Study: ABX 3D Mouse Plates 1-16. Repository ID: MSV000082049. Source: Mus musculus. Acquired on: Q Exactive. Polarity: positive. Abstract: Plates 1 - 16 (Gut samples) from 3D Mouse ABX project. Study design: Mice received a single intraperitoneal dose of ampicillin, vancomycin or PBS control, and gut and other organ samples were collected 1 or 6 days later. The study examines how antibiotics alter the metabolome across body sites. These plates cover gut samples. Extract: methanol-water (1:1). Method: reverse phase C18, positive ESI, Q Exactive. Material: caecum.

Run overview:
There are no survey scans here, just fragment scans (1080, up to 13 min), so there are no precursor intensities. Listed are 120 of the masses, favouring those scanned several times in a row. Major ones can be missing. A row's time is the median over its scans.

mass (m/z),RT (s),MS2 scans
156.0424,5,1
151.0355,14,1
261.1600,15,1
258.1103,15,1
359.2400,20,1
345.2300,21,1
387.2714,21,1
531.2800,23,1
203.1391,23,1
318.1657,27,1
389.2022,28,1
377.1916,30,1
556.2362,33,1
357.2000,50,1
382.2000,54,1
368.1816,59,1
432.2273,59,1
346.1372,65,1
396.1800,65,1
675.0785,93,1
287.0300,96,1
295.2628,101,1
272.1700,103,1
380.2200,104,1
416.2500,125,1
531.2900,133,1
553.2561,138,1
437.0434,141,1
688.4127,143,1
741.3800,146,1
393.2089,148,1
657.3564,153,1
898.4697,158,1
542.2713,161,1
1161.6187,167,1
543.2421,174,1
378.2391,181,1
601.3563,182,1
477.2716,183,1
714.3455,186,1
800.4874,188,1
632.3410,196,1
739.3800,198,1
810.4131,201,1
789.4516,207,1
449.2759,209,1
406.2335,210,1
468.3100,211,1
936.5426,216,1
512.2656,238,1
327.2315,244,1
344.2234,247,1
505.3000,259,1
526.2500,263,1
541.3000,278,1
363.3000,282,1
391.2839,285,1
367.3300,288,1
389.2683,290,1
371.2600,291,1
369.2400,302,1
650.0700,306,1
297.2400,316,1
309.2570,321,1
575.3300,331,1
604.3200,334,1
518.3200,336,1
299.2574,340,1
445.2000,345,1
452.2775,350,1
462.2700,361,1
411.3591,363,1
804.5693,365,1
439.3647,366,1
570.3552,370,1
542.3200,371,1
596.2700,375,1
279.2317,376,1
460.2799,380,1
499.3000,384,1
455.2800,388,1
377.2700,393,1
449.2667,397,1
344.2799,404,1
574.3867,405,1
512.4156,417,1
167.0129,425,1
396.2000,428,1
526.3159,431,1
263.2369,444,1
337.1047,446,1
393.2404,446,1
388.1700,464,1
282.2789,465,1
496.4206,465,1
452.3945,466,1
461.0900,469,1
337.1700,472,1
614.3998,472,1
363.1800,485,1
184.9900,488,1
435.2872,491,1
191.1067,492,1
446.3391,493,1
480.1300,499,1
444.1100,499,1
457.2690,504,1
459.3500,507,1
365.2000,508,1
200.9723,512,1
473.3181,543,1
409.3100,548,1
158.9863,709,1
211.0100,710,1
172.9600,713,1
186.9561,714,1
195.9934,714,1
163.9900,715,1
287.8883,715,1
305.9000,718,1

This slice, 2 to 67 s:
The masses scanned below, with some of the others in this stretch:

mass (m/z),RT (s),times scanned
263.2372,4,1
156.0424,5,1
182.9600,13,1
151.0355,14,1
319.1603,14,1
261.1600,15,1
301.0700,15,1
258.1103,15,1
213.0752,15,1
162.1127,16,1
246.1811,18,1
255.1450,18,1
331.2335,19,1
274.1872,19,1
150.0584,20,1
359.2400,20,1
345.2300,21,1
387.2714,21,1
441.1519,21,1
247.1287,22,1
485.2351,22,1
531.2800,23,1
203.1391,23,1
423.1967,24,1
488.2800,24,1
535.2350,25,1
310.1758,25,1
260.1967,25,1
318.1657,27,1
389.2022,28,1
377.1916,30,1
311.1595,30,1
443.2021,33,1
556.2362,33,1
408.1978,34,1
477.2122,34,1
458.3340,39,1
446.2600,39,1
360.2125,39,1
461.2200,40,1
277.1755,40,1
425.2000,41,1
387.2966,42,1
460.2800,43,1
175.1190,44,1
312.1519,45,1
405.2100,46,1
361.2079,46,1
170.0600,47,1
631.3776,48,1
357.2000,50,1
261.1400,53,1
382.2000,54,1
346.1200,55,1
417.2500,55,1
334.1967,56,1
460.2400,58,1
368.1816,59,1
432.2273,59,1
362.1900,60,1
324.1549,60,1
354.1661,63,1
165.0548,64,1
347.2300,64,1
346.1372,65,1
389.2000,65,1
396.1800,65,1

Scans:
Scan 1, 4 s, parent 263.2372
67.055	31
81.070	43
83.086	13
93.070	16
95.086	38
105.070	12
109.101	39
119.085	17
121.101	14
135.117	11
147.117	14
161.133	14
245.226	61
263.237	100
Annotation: Composition C18H31O+; not identified further. Estimated probability 1.00.
Assigned peaks:
263.237 C18H31O+ (precursor)
245.226 C18H29+ (loss of H2O)
161.133 C12H17+
147.117 C11H15+
135.117 C10H15+
121.101 C9H13+
119.085 C9H11+
109.101 C8H13+
105.070 C8H9+
95.086 C7H11+
93.070 C7H9+
83.086 C6H11+
81.070 C6H9+
67.055 C5H7+

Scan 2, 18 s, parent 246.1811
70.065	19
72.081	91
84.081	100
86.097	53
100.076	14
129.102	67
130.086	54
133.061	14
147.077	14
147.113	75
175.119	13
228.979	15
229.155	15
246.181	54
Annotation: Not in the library, but it fragments like Lysyl-Isoleucine (CCC(C)C(NC(=O)C(N)CCCCN)C(=O)O) offset by -14.0157 = -CH2. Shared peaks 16, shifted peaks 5. Formula C11H23N3O3, [M+H]+. The scaffold is a hypothesis.
Assigned peaks:
246.181 C11H24N3O3+ (precursor)
229.155 C11H21N2O3+ (loss of NH3)
147.113 C6H15N2O2+ (loss of C5H9NO)
147.077 C5H11N2O3+ (loss of C6H13N)
133.061 C4H9N2O3+
130.086 C6H12NO2+
129.102 C6H13N2O+
100.076 C5H10NO+
86.097 C5H12N+
84.081 C5H10N+
72.081 C4H10N+
70.065 C4H8N+

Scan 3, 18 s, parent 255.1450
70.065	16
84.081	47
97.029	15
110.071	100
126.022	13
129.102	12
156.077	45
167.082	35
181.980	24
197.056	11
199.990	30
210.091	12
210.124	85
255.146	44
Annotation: Ion C11H19N4O3+, likely [M+H]+ of C11H18N4O3; structure open. Estimated probability 0.88. Likely class: Carboxylic acids and derivatives.
Assigned peaks:
255.146 C11H19N4O3+ (precursor)
210.124 C10H16N3O2+ (loss of CH3NO)
167.082 C8H11N2O2+ (loss of C3H8N2O)
156.077 C6H10N3O2+ (loss of C5H9NO)
129.102 C6H13N2O+
110.071 C5H8N3+
97.029 C5H5O2+
84.081 C5H10N+
70.065 C4H8N+

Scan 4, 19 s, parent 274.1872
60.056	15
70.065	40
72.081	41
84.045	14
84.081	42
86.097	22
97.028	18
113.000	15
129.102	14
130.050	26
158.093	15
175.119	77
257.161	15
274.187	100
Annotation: Ion C11H24N5O3+, likely [M+H]+ of C11H23N5O3; structure open. Estimated probability 0.95.
Assigned peaks:
274.187 C11H24N5O3+ (precursor)
257.161 C11H21N4O3+ (loss of NH3)
175.119 C6H15N4O2+ (loss of C5H9NO)
158.093 C6H12N3O2+
130.050 C5H8NO3+
129.102 C6H13N2O+
97.028 C5H5O2+
86.097 C5H12N+
84.081 C5H10N+
84.045 C4H6NO+
72.081 C4H10N+
70.065 C4H8N+
Candidates for C11H23N5O3 [M+H]+, with the chance of each:
0.06 Arg-Val, CC(C)C(NC(=O)C(N)CCCNC(=N)N)C(=O)O
0.04 Valylarginine, CC(C)C(N)C(=O)NC(CCCNC(=N)N)C(=O)O
0.90 not listed

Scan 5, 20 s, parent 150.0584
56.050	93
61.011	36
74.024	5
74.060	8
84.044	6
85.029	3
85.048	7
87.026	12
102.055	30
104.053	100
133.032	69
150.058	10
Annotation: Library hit: Methionine; C5H11NO2S; [M+H]+; C(=O)(O)C(N)CCSC. A positional isomer or stereoisomer could give the same spectrum.
Assigned peaks:
150.058 C5H12NO2S+ (precursor)
133.032 C5H9O2S+ (loss of NH3)
104.053 C4H10NS+ (loss of CH2O2)
102.055 C4H8NO2+ (loss of CH4S)
87.026 C4H7S+ (loss of CH5NO2)
85.029 C4H5O2+
84.044 C4H6NO+
74.060 C3H8NO+ (loss of C2H4OS)
74.024 C2H4NO2+ (loss of C3H8S)
61.011 C2H5S+ (loss of C3H7NO2)
56.050 C3H6N+ (loss of C2H6O2S)

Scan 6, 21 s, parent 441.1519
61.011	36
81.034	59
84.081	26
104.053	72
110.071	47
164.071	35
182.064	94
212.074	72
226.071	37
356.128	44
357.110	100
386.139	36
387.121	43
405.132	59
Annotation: Ion C16H29N2O10S+, likely [M+H]+ of C16H28N2O10S; structure open. Estimated probability 0.86.
Assigned peaks:
405.132 C16H25N2O8S+ (loss of 2 H2O)
387.121 C16H23N2O7S+ (loss of 3 H2O)
226.071 C10H12NO5+
212.074 C10H14NO2S+
182.064 C9H12NOS+
164.071 C9H10NO2+
104.053 C4H10NS+
84.081 C5H10N+
81.034 C5H5O+
61.011 C2H5S+
Candidates for C16H28N2O10S [M+H]+, with the chance of each:
0.19 CSCCC(NCC(=O)C(O)C(O)C(O)CO)C(=O)NC(CCC(=O)O)C(=O)O (in silico)
0.81 not listed

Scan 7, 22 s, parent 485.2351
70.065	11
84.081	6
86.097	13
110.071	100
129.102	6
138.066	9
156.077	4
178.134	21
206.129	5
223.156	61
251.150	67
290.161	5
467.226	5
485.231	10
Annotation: Ion C20H33N6O8+, likely [M+H]+ of C20H32N6O8; structure open. Estimated probability 0.99.
Assigned peaks:
485.231 C20H33N6O8+ (precursor)
467.226 C20H31N6O7+ (loss of H2O)
251.150 C12H19N4O2+
223.156 C11H19N4O+
206.129 C11H16N3O+
178.134 C10H16N3+
156.077 C6H10N3O2+
138.066 C6H8N3O+
129.102 C6H13N2O+
110.071 C5H8N3+
86.097 C5H12N+
84.081 C5H10N+
70.065 C4H8N+
Candidates for C20H32N6O8 [M+H]+, with the chance of each:
0.09 CC(C)CC(NC(=O)C(N)Cc1cnc[nH]1)C(=O)NC(C(=O)NC(CC(=O)O)C(=O)O)C(C)O (in silico)
0.04 CCC(C)C(NC(=O)C(N)Cc1cnc[nH]1)C(=O)NC(C(=O)NC(CC(=O)O)C(=O)O)C(C)O (in silico)
0.87 not listed

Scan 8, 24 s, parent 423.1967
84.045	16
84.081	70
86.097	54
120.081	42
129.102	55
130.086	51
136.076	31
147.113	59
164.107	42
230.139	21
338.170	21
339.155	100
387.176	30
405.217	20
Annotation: Best ion formula, uncertain: C17H31N2O10+. Estimated probability 0.54.
Assigned peaks:
387.176 C17H27N2O8+ (loss of 2 H2O)
339.155 C16H23N2O6+
230.139 C11H20NO4+
164.107 C10H14NO+
147.113 C6H15N2O2+
136.076 C8H10NO+
130.086 C6H12NO2+
129.102 C6H13N2O+
120.081 C8H10N+
86.097 C5H12N+
84.081 C5H10N+
84.045 C4H6NO+
Candidates for C17H30N2O10 [M+H]+, with the chance of each:
0.07 N-Fructosyl isoleucylglutamate, CCC(C)C(NCC1(O)OCC(O)C(O)C1O)C(=O)NC(CCC(=O)O)C(=O)O
0.03 CC(C)CC(NCC(=O)C(O)C(O)C(O)CO)C(=O)NC(CCC(=O)O)C(=O)O (in silico)
0.90 not listed

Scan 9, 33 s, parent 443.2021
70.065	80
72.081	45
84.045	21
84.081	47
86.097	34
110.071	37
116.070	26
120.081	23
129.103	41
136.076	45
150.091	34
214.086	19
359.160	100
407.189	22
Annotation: Ion C20H31N2O9+, likely [M+H]+ of C20H30N2O9; structure open. A better scan would help confirm this. Estimated probability 0.74.
Assigned peaks:
359.160 C19H23N2O5+
214.086 C13H12NO2+
150.091 C9H12NO+
136.076 C8H10NO+
129.103 C6H13N2O+
120.081 C8H10N+
116.070 C5H10NO2+
86.097 C5H12N+
84.081 C5H10N+
84.045 C4H6NO+
72.081 C4H10N+
70.065 C4H8N+

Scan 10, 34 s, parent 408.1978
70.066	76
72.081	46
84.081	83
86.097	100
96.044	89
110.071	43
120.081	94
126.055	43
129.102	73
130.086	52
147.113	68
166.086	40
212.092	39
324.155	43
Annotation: Ion C16H30N3O9+, likely [M+H]+ of C16H29N3O9; structure open. A better scan would help confirm this. Estimated probability 0.77.
Assigned peaks:
324.155 C15H22N3O5+
212.092 C10H14NO4+
166.086 C9H12NO2+
147.113 C6H15N2O2+
130.086 C6H12NO2+
129.102 C6H13N2O+
126.055 C6H8NO2+
120.081 C8H10N+
110.071 C5H8N3+
96.044 C5H6NO+
86.097 C5H12N+
84.081 C5H10N+
72.081 C4H10N+
70.066 C4H8N+

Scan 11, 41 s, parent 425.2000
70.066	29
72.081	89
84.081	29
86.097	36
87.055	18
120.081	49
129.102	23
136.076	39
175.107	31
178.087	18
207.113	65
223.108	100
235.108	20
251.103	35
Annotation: Ion C17H30N4NaO7+, likely [M+Na]+ of C17H30N4O7; structure open. Another ion of the same compound would help confirm this. Estimated probability 0.86.
Assigned peaks:
251.103 C12H15N2O4+
235.108 C12H15N2O3+
223.108 C11H15N2O3+
207.113 C11H15N2O2+
178.087 C10H12NO2+
175.107 C7H15N2O3+
136.076 C8H10NO+
129.102 C6H13N2O+
120.081 C8H10N+
87.055 C3H7N2O+
86.097 C5H12N+
84.081 C5H10N+
72.081 C4H10N+
70.066 C4H8N+

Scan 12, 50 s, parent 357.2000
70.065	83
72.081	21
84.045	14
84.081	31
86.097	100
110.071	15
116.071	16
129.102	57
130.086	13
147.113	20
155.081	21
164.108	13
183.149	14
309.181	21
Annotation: Small ions: 164.108 C10H14NO+, 155.081 C7H11N2O2+, 147.113 C6H15N2O2+, 130.086 C6H12NO2+, 129.102 C6H13N2O+, 116.071 C5H10NO2+, 110.071 C5H8N3+, 86.097 C5H12N+, 84.081 C5H10N+, 84.045 C4H6NO+, 72.081 C4H10N+, 70.065 C4H8N+. Often a marker: 86.097 (leucine or isoleucine immonium), 84.081 (lysine or pipecolate immonium), 70.065 (proline immonium); isomers are possible. No formula scored well. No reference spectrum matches.

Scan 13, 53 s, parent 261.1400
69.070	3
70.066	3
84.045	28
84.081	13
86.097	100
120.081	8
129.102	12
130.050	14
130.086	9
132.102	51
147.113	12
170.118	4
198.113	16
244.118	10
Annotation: Small ions: 147.113 C6H15N2O2+, 132.102 C6H14NO2+, 129.102 C6H13N2O+, 86.097 C5H12N+, 84.081 C5H10N+, 84.045 C4H6NO+. Often a marker: 86.097 (leucine or isoleucine immonium), 84.045 (glutamate or glutamine fragment); isomers are possible. No formula scored well. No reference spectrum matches.

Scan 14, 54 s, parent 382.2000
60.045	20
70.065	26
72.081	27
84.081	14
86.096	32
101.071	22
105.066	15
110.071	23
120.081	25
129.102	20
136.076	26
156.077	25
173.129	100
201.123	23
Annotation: Small ions: 173.129 C8H17N2O2+, 156.077 C6H10N3O2+, 136.076 C8H10NO+, 129.102 C6H13N2O+, 120.081 C8H10N+, 110.071 C5H8N3+, 105.066 C3H9N2O2+, 101.071 C4H9N2O+, 86.096 C5H12N+, 84.081 C5H10N+, 72.081 C4H10N+, 70.065 C4H8N+, 60.045 C2H6NO+. Often a marker: 136.076 (tyrosine immonium), 120.081 (phenylalanine immonium), 110.071 (histidine immonium); isomers are possible. No formula scored well. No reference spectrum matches.

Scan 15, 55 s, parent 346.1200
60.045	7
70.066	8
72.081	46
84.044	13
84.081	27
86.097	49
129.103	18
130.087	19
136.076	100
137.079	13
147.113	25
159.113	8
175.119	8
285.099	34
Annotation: Small ions: 147.113 C6H15N2O2+, 136.076 C8H10NO+, 130.087 C6H12NO2+, 129.103 C6H13N2O+, 86.097 C5H12N+, 84.081 C5H10N+, 84.044 C4H6NO+, 72.081 C4H10N+, 70.066 C4H8N+, 60.045 C2H6NO+. Often a marker: 136.076 (tyrosine immonium), 86.097 (leucine or isoleucine immonium), 84.081 (lysine or pipecolate immonium); isomers are possible. Ranked ion formulas (unconfirmed): C17H17FN3O4+ 0.09. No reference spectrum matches.

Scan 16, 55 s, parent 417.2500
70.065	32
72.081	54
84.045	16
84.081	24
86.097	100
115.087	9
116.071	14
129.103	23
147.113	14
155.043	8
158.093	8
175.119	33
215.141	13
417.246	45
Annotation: Small ions: 158.093 C6H12N3O2+, 147.113 C6H15N2O2+, 129.103 C6H13N2O+, 116.071 C5H10NO2+, 115.087 C5H11N2O+, 86.097 C5H12N+, 84.081 C5H10N+, 84.045 C4H6NO+, 72.081 C4H10N+, 70.065 C4H8N+. Often a marker: 86.097 (leucine or isoleucine immonium), 84.081 (lysine or pipecolate immonium), 84.045 (glutamate or glutamine fragment); isomers are possible. Ranked ion formulas (unconfirmed): C22H33N4O4+ 0.23. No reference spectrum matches.

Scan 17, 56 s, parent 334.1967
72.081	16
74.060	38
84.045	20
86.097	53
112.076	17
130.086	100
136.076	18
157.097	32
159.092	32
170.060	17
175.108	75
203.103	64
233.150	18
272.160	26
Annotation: Tentatively Thr-Thr-Leu, CC(C)CC(NC(=O)C(NC(=O)C(N)C(C)O)C(C)O)C(=O)O or a related isomer (C14H27N3O6, [M+H]+). Estimated probability 0.51. Likely class: Polypeptides.
Assigned peaks:
272.160 C12H22N3O4+ (loss of C2H6O2)
233.150 C10H21N2O4+
203.103 C8H15N2O4+
175.108 C7H15N2O3+
170.060 C11H8NO+
159.092 C10H11N2+
157.097 C7H13N2O2+
136.076 C8H10NO+
130.086 C6H12NO2+
112.076 C6H10NO+
86.097 C5H12N+
84.045 C4H6NO+
74.060 C3H8NO+
72.081 C4H10N+
Candidates for C14H27N3O6 [M+H]+, with the chance of each:
0.15 Thr-Thr-Leu, CC(C)CC(NC(=O)C(NC(=O)C(N)C(C)O)C(C)O)C(=O)O
0.11 Thr-Thr-Ile, CCC(C)C(NC(=O)C(NC(=O)C(N)C(C)O)C(C)O)C(=O)O
0.74 not listed

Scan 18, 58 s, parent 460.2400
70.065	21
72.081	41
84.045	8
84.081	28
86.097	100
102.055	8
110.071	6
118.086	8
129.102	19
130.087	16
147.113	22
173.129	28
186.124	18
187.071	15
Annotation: Ion C19H34N5O8+, likely [M+H]+ of C19H33N5O8; structure open. Estimated probability 0.81.
Assigned peaks:
187.071 C7H11N2O4+
186.124 C8H16N3O2+
173.129 C8H17N2O2+
147.113 C6H15N2O2+
130.087 C6H12NO2+
129.102 C6H13N2O+
118.086 C5H12NO2+
110.071 C5H8N3+
102.055 C4H8NO2+
86.097 C5H12N+
84.081 C5H10N+
84.045 C4H6NO+
72.081 C4H10N+
70.065 C4H8N+

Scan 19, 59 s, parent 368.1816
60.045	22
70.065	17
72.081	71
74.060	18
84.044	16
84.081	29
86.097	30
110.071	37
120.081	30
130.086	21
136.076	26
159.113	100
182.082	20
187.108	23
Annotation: Tentatively Ser-Val-Tyr, CC(C)C(NC(=O)C(N)CO)C(=O)NC(Cc1ccc(O)cc1)C(=O)O or a related isomer (C17H25N3O6, [M+H]+). Estimated probability 0.52.
Assigned peaks:
187.108 C8H15N2O3+
182.082 C9H12NO3+
159.113 C7H15N2O2+
136.076 C8H10NO+
130.086 C6H12NO2+
120.081 C8H10N+
110.071 C5H8N3+
86.097 C5H12N+
84.081 C5H10N+
84.044 C4H6NO+
74.060 C3H8NO+
72.081 C4H10N+
70.065 C4H8N+
60.045 C2H6NO+
Candidates for C17H25N3O6 [M+H]+, with the chance of each:
0.28 Ser-Val-Tyr, CC(C)C(NC(=O)C(N)CO)C(=O)NC(Cc1ccc(O)cc1)C(=O)O
0.05 Val-Ser-Tyr, CC(C)C(N)C(=O)NC(CO)C(=O)NC(Cc1ccc(O)cc1)C(=O)O
0.67 not listed

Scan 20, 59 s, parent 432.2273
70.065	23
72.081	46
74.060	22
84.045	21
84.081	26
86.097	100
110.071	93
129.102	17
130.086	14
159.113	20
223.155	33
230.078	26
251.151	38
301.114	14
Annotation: Best ion formula, uncertain: C18H34N5O5S+. Another ion of the same compound would help confirm this. Estimated probability 0.56.
Assigned peaks:
251.151 C12H19N4O2+
230.078 C8H12N3O5+
223.155 C11H19N4O+
159.113 C7H15N2O2+
130.086 C6H12NO2+
129.102 C6H13N2O+
110.071 C5H8N3+
86.097 C5H12N+
84.081 C5H10N+
84.045 C4H6NO+
74.060 C3H8NO+
72.081 C4H10N+
70.065 C4H8N+

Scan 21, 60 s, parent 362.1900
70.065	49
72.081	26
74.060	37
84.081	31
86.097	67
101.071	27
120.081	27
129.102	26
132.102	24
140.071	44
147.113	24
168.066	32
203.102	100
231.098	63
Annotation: Ion C15H28N3O7+, likely [M+H]+ of C15H27N3O7; structure open. Estimated probability 0.97.
Assigned peaks:
231.098 C9H15N2O5+
203.102 C8H15N2O4+
168.066 C8H10NO3+
147.113 C6H15N2O2+
140.071 C7H10NO2+
132.102 C6H14NO2+
129.102 C6H13N2O+
120.081 C8H10N+
101.071 C4H9N2O+
86.097 C5H12N+
84.081 C5H10N+
74.060 C3H8NO+
72.081 C4H10N+
70.065 C4H8N+
Candidates for C15H27N3O7 [M+H]+, with the chance of each:
0.25 Thr-Glu-Leu, CC(C)CC(NC(=O)C(CCC(=O)O)NC(=O)C(N)C(C)O)C(=O)O
0.09 Thr-Glu-Ile, CCC(C)C(NC(=O)C(CCC(=O)O)NC(=O)C(N)C(C)O)C(=O)O
0.66 not listed

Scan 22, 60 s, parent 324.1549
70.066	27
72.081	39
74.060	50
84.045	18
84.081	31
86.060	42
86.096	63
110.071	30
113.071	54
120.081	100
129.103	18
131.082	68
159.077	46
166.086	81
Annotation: Likely Ala-Ser-Phe, CC(N)C(=O)NC(CO)C(=O)NC(Cc1ccccc1)C(=O)O or a close isomer (C15H21N3O5, [M+H]+). Estimated probability 0.74.
Assigned peaks:
166.086 C9H12NO2+
159.077 C6H11N2O3+
131.082 C5H11N2O2+
129.103 C6H13N2O+
120.081 C8H10N+
113.071 C5H9N2O+
110.071 C5H8N3+
86.096 C5H12N+
86.060 C4H8NO+
84.081 C5H10N+
84.045 C4H6NO+
74.060 C3H8NO+
72.081 C4H10N+
70.066 C4H8N+

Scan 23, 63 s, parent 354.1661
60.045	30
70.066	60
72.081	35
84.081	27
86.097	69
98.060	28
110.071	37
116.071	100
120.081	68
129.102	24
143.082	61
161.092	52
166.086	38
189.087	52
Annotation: Likely Ser-Thr-Phe, CC(O)C(NC(=O)C(N)CO)C(=O)NC(Cc1ccccc1)C(=O)O or a close isomer (C16H23N3O6, [M+H]+). Estimated probability 0.73.
Assigned peaks:
189.087 C7H13N2O4+
166.086 C9H12NO2+
161.092 C6H13N2O3+
143.082 C6H11N2O2+
129.102 C6H13N2O+
120.081 C8H10N+
116.071 C5H10NO2+
110.071 C5H8N3+
98.060 C5H8NO+
86.097 C5H12N+
84.081 C5H10N+
72.081 C4H10N+
70.066 C4H8N+
60.045 C2H6NO+

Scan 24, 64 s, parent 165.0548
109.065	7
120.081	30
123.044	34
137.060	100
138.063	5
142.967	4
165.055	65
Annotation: Neutral losses: CO to 137.060, C2H2O to 123.044. Small ions: 123.044 C7H7O2+, 109.065 C7H9O+. No formula scored well. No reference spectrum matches.

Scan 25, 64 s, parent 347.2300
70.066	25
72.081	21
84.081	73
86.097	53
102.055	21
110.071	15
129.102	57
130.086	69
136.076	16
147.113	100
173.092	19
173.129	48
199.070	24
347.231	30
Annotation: Ion C15H31N4O5+, likely [M+H]+ of C15H30N4O5; structure open. Estimated probability 0.96. Likely class: Polypeptides.
Assigned peaks:
347.231 C15H31N4O5+ (precursor)
173.129 C8H17N2O2+
173.092 C7H13N2O3+
147.113 C6H15N2O2+
136.076 C8H10NO+
130.086 C6H12NO2+
129.102 C6H13N2O+
110.071 C5H8N3+
102.055 C4H8NO2+
86.097 C5H12N+
84.081 C5H10N+
72.081 C4H10N+
70.066 C4H8N+
Candidates for C15H30N4O5 [M+H]+, with the chance of each:
0.13 isoleucylseryllysine, CCC(C)C(N)C(=O)NC(CO)C(=O)NC(CCCCN)C(=O)O
0.09 Leu-Ser-Lys, CC(C)CC(N)C(=O)NC(CO)C(=O)NC(CCCCN)C(=O)O
0.06 serylisoleucyllysine, CCC(C)C(NC(=O)C(N)CO)C(=O)NC(CCCCN)C(=O)O
0.05 serylleucyllysine, CC(C)CC(NC(=O)C(N)CO)C(=O)NC(CCCCN)C(=O)O
0.67 not listed

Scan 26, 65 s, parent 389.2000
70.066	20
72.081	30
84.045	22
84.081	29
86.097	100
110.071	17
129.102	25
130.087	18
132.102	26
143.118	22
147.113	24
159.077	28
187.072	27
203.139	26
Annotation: Small ions: 159.077 C6H11N2O3+, 147.113 C6H15N2O2+, 143.118 C7H15N2O+, 132.102 C6H14NO2+, 130.087 C6H12NO2+, 129.102 C6H13N2O+, 110.071 C5H8N3+, 86.097 C5H12N+, 84.081 C5H10N+, 84.045 C4H6NO+, 72.081 C4H10N+, 70.066 C4H8N+. Often a marker: 110.071 (histidine immonium), 86.097 (leucine or isoleucine immonium), 84.081 (lysine or pipecolate immonium); isomers are possible. No formula scored well. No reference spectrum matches.

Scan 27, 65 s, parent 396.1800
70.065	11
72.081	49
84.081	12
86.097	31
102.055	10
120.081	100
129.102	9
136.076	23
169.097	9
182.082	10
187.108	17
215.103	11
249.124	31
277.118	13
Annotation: Best ion formula, uncertain: C15H30N3O7S+. Another ion of the same compound would help confirm this. Estimated probability 0.75.
Assigned peaks:
277.118 C14H17N2O4+
249.124 C13H17N2O3+
215.103 C9H15N2O4+
187.108 C8H15N2O3+
182.082 C9H12NO3+
169.097 C8H13N2O2+
136.076 C8H10NO+
129.102 C6H13N2O+
120.081 C8H10N+
102.055 C4H8NO2+
86.097 C5H12N+
84.081 C5H10N+
72.081 C4H10N+
70.065 C4H8N+

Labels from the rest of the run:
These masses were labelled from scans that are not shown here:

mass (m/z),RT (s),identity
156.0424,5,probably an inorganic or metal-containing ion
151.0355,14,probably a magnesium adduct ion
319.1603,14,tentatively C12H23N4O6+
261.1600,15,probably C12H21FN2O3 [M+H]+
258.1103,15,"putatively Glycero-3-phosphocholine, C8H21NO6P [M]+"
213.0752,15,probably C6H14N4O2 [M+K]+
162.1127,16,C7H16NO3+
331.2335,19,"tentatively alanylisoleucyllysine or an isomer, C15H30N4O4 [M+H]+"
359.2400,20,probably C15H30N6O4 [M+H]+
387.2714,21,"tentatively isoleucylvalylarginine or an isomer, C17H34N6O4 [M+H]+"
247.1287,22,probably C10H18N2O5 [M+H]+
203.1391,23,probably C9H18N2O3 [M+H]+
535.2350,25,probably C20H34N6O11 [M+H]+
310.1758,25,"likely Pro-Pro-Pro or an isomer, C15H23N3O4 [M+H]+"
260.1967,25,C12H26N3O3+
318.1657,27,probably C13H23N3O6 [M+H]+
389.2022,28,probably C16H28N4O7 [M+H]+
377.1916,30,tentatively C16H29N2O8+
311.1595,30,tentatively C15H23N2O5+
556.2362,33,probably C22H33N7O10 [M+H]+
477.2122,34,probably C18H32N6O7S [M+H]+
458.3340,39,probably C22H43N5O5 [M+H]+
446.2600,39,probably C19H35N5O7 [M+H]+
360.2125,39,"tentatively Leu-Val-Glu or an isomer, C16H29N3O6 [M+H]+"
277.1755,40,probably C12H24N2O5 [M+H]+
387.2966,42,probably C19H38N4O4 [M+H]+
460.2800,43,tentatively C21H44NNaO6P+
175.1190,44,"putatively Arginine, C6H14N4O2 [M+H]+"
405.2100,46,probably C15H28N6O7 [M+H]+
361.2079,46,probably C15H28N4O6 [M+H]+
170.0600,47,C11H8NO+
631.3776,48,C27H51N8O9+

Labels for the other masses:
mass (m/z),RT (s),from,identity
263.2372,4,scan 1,C18H31O+
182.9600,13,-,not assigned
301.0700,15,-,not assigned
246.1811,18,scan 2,probably C11H23N3O3 [M+H]+
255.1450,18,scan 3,probably C11H18N4O3 [M+H]+
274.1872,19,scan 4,probably C11H23N5O3 [M+H]+
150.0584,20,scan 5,"putatively Methionine, C5H11NO2S [M+H]+"
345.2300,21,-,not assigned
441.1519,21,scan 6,probably C16H28N2O10S [M+H]+
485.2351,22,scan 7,probably C20H32N6O8 [M+H]+
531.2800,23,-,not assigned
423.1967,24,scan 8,tentatively C17H31N2O10+
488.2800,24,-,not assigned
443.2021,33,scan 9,probably C20H30N2O9 [M+H]+
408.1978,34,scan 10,probably C16H29N3O9 [M+H]+
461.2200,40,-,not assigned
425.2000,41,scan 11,probably C17H30N4O7 [M+Na]+
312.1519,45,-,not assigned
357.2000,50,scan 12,not assigned
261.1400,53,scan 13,not assigned
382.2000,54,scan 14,not assigned
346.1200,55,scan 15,not assigned
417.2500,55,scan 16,not assigned
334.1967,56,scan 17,"tentatively Thr-Thr-Leu or an isomer, C14H27N3O6 [M+H]+"
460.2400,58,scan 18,probably C19H33N5O8 [M+H]+
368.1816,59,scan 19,"tentatively Ser-Val-Tyr or an isomer, C17H25N3O6 [M+H]+"
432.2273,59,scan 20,tentatively C18H34N5O5S+
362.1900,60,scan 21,probably C15H27N3O7 [M+H]+
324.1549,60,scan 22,"likely Ala-Ser-Phe or an isomer, C15H21N3O5 [M+H]+"
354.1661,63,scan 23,"likely Ser-Thr-Phe or an isomer, C16H23N3O6 [M+H]+"
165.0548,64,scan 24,not assigned
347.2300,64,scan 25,probably C15H30N4O5 [M+H]+
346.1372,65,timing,probably [M+Na]+ of the molecule that gives 324.1549 (likely Ala-Ser-Phe or an isomer)
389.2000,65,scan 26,not assigned
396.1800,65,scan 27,tentatively C15H30N3O7S+

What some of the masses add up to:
- At 60 s, 2 masses probably come from one molecule, likely Ala-Ser-Phe or an isomer (C15H21N3O5): 324.1549 [M+H]+ and 346.1372 [M+Na]+.